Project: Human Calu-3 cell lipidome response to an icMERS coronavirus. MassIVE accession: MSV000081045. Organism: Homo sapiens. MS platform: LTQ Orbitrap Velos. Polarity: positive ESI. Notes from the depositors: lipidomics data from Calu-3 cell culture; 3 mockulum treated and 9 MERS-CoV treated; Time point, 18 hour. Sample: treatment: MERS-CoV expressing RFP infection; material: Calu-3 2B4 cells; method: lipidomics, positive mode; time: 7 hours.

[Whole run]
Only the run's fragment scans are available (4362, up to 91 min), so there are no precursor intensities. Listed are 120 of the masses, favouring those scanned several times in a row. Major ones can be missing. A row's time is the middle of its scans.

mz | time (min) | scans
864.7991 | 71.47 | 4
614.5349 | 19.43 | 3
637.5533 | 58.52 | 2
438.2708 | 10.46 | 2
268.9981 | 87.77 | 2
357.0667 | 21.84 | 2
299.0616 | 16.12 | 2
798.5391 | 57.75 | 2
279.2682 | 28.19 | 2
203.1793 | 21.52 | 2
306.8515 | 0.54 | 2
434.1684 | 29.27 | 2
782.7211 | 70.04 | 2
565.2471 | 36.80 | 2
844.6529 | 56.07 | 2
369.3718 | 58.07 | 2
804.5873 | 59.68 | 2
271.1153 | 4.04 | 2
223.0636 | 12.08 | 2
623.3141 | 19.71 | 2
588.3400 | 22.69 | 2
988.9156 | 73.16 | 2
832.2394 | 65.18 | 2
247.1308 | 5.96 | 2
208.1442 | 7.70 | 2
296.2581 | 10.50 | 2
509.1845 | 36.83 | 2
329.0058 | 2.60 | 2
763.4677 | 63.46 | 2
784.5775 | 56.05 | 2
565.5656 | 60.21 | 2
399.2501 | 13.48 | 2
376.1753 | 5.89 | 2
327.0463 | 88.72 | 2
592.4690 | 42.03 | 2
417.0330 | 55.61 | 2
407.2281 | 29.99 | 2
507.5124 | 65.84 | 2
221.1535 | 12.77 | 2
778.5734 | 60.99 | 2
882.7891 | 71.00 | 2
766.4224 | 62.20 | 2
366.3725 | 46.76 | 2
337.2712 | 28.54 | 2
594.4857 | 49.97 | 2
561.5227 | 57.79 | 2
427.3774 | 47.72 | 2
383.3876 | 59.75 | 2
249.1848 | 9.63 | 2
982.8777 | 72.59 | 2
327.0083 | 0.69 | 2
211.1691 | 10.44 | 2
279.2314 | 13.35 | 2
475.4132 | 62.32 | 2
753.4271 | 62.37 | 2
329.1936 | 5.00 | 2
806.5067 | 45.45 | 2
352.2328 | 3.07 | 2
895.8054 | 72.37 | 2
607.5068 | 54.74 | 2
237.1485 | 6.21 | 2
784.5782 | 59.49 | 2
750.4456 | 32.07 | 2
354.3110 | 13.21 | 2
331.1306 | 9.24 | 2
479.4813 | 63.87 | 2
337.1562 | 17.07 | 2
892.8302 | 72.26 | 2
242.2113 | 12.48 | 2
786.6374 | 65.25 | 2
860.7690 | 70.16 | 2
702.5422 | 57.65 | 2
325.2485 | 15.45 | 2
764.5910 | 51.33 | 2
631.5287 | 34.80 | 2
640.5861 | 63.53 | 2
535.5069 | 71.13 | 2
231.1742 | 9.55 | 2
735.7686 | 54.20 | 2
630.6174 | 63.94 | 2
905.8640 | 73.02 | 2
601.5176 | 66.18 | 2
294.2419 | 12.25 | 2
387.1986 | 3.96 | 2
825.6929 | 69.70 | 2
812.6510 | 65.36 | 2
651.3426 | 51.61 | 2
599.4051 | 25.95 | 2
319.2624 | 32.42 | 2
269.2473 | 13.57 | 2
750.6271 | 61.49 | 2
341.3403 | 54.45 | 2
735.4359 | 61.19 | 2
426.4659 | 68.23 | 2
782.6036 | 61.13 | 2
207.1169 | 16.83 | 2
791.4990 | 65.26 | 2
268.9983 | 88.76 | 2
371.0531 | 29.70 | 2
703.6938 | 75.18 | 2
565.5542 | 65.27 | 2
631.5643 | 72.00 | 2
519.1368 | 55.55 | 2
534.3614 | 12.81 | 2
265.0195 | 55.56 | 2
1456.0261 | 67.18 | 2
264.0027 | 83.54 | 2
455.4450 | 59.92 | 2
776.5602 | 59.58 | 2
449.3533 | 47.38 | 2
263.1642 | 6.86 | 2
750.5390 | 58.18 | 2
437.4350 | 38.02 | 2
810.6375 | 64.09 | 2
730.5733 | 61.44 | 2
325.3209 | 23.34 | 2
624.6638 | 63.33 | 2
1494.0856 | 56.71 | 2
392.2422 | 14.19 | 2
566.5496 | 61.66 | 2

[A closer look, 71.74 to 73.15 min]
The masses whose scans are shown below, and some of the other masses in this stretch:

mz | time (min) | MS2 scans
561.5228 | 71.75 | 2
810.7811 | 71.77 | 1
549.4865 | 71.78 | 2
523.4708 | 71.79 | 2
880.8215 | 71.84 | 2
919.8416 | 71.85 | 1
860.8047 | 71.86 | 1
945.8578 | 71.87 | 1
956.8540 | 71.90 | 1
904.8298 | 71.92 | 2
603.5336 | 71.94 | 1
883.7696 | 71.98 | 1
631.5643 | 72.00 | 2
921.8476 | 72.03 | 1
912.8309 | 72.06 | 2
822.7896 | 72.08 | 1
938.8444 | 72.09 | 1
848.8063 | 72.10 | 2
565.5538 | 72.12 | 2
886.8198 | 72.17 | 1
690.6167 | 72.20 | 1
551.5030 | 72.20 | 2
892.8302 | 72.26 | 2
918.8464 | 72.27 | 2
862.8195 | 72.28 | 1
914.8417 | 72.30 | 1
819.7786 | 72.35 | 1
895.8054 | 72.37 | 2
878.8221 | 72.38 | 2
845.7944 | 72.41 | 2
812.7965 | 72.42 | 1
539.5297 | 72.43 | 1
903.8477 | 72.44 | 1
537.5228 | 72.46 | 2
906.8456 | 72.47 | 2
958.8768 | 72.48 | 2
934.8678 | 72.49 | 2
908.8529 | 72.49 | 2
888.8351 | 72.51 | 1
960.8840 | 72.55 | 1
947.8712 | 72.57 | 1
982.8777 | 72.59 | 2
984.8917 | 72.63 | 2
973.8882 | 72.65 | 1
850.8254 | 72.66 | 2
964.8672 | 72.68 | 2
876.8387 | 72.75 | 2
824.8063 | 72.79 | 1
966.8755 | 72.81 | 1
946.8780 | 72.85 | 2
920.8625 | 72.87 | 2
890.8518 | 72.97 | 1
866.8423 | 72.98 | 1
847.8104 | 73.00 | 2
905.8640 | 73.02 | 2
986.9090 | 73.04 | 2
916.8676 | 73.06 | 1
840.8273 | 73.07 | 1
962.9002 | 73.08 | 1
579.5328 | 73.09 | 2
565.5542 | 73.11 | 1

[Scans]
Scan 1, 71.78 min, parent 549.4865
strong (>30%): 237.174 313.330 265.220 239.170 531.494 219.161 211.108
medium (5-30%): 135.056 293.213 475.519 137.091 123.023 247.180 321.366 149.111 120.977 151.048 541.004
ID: Composition C35H65O4+; not identified further. A better scan would help confirm this.

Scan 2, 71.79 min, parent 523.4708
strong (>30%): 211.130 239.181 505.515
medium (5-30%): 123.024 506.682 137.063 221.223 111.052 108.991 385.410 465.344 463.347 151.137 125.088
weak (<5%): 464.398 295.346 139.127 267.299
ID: Composition C33H63O4+; not identified further. A better scan would help confirm this.

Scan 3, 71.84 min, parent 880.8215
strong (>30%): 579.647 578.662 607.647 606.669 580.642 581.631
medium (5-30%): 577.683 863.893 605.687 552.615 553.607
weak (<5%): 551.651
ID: Tentative composition C55H108NO6+. What was isolated is the M+2 isotope of that ion.

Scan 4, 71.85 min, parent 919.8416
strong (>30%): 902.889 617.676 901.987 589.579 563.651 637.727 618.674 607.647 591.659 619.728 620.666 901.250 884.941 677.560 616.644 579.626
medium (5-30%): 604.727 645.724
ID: Tentative composition C57H111N2O6+. Another ion of the same compound would help confirm this.

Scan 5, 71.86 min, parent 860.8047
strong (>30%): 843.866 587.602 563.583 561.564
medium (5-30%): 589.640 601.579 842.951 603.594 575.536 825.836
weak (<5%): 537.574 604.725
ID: Tentative composition C55H106NO5+. A better scan would help confirm this.

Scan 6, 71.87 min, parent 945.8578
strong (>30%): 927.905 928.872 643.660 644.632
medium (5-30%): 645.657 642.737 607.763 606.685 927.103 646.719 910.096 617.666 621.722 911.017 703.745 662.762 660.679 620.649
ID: Tentative composition C59H113N2O6+. Another ion of the same compound would help confirm this.

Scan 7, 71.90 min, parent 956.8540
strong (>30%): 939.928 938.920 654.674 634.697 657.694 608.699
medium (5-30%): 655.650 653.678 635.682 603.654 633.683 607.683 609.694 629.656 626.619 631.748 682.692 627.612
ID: Tentative composition C61H112NO6+. What was isolated is the M+2 isotope of that ion.

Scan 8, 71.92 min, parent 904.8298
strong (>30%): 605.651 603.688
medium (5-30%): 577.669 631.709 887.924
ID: Tentative composition C57H110NO6+. A better scan would help confirm this.

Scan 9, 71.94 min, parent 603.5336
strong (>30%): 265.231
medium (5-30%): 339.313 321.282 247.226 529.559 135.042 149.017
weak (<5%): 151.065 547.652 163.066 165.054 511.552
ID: Tentative composition C39H71O4+.

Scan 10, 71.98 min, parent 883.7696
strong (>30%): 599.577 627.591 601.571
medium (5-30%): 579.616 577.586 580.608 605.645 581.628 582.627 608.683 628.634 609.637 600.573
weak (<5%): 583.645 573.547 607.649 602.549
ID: Likely formula C55H104O6 ([M+Na]+, ion C55H104NaO6+). Estimated probability 0.92. Likely class: Glycerolipids. A better scan would help confirm this.

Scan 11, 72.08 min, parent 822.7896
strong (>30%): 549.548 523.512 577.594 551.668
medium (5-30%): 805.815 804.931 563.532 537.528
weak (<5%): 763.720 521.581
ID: Tentative composition C52H104NO5+. A better scan would help confirm this.

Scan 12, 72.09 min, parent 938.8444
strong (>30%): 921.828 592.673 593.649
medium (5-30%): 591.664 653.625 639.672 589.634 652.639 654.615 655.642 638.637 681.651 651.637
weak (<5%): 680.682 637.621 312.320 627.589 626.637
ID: Tentative composition C61H110NO5+. What was isolated is the M+2 isotope of that ion. Estimated probability 0.64.

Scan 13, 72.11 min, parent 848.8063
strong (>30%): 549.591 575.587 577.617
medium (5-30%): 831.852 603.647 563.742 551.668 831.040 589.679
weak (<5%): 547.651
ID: Tentative composition C54H106NO5+. A better scan would help confirm this.

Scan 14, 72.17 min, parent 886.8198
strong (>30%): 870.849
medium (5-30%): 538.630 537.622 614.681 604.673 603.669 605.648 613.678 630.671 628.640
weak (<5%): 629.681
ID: Tentative composition C57H108NO5+. A better scan would help confirm this. Some main peaks are unassigned, so the spectrum may be mixed.

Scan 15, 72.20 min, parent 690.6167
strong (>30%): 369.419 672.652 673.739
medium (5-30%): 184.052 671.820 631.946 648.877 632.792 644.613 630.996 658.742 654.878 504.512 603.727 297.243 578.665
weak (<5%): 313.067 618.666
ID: Tentative composition C47H80NO2+. A better scan would help confirm this.

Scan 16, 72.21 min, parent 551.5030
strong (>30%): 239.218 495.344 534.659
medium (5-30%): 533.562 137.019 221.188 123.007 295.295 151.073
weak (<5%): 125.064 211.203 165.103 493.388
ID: Composition C35H67O4+; not identified further. A better scan would help confirm this.

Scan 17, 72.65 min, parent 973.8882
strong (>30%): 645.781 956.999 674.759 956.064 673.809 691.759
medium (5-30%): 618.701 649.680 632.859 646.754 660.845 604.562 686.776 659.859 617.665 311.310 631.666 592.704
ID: Tentative composition C61H117N2O6+. Another ion of the same compound would help confirm this.

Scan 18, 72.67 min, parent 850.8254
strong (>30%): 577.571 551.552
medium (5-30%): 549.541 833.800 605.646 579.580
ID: Tentative composition C54H108NO5+. A better scan would help confirm this. Some main peaks are unassigned, so the spectrum may be mixed.

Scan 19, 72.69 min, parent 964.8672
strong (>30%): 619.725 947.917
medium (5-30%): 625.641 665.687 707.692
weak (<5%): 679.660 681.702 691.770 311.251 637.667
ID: Composition C63H114NO5+; not identified further. A better scan would help confirm this.

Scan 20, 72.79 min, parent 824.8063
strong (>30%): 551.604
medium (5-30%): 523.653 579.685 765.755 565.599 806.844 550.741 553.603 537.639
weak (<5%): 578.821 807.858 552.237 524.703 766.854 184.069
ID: Tentative composition C52H106NO5+. A better scan would help confirm this.

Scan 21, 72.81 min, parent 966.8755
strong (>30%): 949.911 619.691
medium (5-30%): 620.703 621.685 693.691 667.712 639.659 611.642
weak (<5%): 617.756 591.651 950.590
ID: Tentative composition C63H114NO5+. What was isolated is the M+2 isotope of that ion.

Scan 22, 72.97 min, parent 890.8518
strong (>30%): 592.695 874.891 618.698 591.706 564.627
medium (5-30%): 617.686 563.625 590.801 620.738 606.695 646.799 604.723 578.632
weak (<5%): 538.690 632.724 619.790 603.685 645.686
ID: Tentative composition C57H112NO5+. A better scan would help confirm this.

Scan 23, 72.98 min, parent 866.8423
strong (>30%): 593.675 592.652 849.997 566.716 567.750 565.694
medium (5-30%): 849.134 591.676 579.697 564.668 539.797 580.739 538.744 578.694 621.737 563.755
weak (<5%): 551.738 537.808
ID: Tentative composition C55H110NO5+. What was isolated is the M+2 isotope of that ion.

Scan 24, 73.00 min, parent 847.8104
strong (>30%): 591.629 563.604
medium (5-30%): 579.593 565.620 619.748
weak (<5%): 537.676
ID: Tentative composition C55H107O5+. A better scan would help confirm this.

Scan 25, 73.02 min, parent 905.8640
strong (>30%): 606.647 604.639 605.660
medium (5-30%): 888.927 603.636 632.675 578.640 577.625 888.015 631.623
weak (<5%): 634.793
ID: Tentative composition C57H113N2O5+. A better scan would help confirm this.

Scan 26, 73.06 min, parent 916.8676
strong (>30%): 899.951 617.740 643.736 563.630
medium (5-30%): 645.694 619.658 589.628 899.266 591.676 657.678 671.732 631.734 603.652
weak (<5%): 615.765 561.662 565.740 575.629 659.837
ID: Tentative composition C59H114NO5+. A better scan would help confirm this.

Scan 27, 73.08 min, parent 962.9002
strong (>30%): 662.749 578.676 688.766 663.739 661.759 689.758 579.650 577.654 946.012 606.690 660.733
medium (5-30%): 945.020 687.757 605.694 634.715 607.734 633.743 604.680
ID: Tentative composition C61H118NO6+. What was isolated is the M+2 isotope of that ion.

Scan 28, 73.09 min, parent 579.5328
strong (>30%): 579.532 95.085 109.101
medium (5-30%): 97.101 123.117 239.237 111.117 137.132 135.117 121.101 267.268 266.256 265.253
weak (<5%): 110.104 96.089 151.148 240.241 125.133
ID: Tentative composition C37H71O4+.

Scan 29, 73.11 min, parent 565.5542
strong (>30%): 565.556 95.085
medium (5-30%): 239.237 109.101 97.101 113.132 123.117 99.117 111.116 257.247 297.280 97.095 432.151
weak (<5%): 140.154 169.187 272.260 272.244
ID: Fragment formulas: 239.237 C16H31O+, 123.117 C9H15+, 113.132 C8H17+, 109.101 C8H13+, 97.101 C7H13+, 95.085 C7H11+. Ion C37H73O3+; neutral C37H72O3, RDBE 2; structure open.

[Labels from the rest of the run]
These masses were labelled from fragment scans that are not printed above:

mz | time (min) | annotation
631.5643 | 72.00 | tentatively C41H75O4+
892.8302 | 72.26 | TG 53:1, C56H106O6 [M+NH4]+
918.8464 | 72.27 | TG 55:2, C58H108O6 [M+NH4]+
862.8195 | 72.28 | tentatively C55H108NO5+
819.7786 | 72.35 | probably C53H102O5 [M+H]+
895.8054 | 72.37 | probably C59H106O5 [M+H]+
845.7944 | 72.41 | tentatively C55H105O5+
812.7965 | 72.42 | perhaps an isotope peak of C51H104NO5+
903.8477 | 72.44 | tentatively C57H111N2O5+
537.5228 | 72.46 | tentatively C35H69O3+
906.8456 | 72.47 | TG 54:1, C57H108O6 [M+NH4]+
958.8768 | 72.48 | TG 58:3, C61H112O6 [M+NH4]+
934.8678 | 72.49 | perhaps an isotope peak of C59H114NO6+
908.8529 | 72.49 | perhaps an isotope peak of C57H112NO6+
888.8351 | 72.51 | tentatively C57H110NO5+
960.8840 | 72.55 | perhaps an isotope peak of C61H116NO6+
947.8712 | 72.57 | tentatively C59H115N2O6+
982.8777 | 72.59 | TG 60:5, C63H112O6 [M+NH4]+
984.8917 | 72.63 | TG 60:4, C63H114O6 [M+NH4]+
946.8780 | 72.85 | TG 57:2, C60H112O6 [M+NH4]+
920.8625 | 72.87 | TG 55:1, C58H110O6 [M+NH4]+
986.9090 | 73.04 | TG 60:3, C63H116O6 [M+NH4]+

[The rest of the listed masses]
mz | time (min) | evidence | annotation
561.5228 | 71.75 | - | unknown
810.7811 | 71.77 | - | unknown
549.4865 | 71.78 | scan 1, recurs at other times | probably C35H65O4+ (perhaps background, or a peak's tail)
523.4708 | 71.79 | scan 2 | probably C33H63O4+
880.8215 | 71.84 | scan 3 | perhaps an isotope peak of C55H108NO6+
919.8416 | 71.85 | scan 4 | tentatively C57H111N2O6+
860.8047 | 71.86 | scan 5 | tentatively C55H106NO5+
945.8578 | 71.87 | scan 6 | tentatively C59H113N2O6+
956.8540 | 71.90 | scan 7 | perhaps an isotope peak of C61H112NO6+
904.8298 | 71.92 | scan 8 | tentatively C57H110NO6+
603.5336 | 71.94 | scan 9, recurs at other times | tentatively C39H71O4+ (perhaps background, or a peak's tail)
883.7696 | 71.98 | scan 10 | probably C55H104O6 [M+Na]+
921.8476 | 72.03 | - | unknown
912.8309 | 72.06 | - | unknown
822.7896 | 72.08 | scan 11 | tentatively C52H104NO5+
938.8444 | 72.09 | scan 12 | perhaps an isotope peak of C61H110NO5+
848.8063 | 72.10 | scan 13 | tentatively C54H106NO5+
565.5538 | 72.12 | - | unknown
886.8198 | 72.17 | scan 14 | tentatively C57H108NO5+ (the spectrum may be mixed)
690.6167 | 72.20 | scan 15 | tentatively C47H80NO2+
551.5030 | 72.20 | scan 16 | probably C35H67O4+
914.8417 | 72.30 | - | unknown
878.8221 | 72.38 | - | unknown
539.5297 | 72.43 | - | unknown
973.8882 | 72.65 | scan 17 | tentatively C61H117N2O6+
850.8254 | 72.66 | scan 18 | tentatively C54H108NO5+ (the spectrum may be mixed)
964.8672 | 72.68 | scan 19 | probably C63H114NO5+
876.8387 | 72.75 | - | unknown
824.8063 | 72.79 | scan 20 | tentatively C52H106NO5+
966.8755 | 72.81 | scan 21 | perhaps an isotope peak of C63H114NO5+
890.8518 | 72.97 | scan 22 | tentatively C57H112NO5+
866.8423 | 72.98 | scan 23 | perhaps an isotope peak of C55H110NO5+
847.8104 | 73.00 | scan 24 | tentatively C55H107O5+
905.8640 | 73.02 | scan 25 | tentatively C57H113N2O5+
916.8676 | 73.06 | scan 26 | tentatively C59H114NO5+
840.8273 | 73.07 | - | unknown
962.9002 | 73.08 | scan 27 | perhaps an isotope peak of C61H118NO6+
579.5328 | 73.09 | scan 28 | tentatively C37H71O4+
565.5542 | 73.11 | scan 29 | C37H73O3+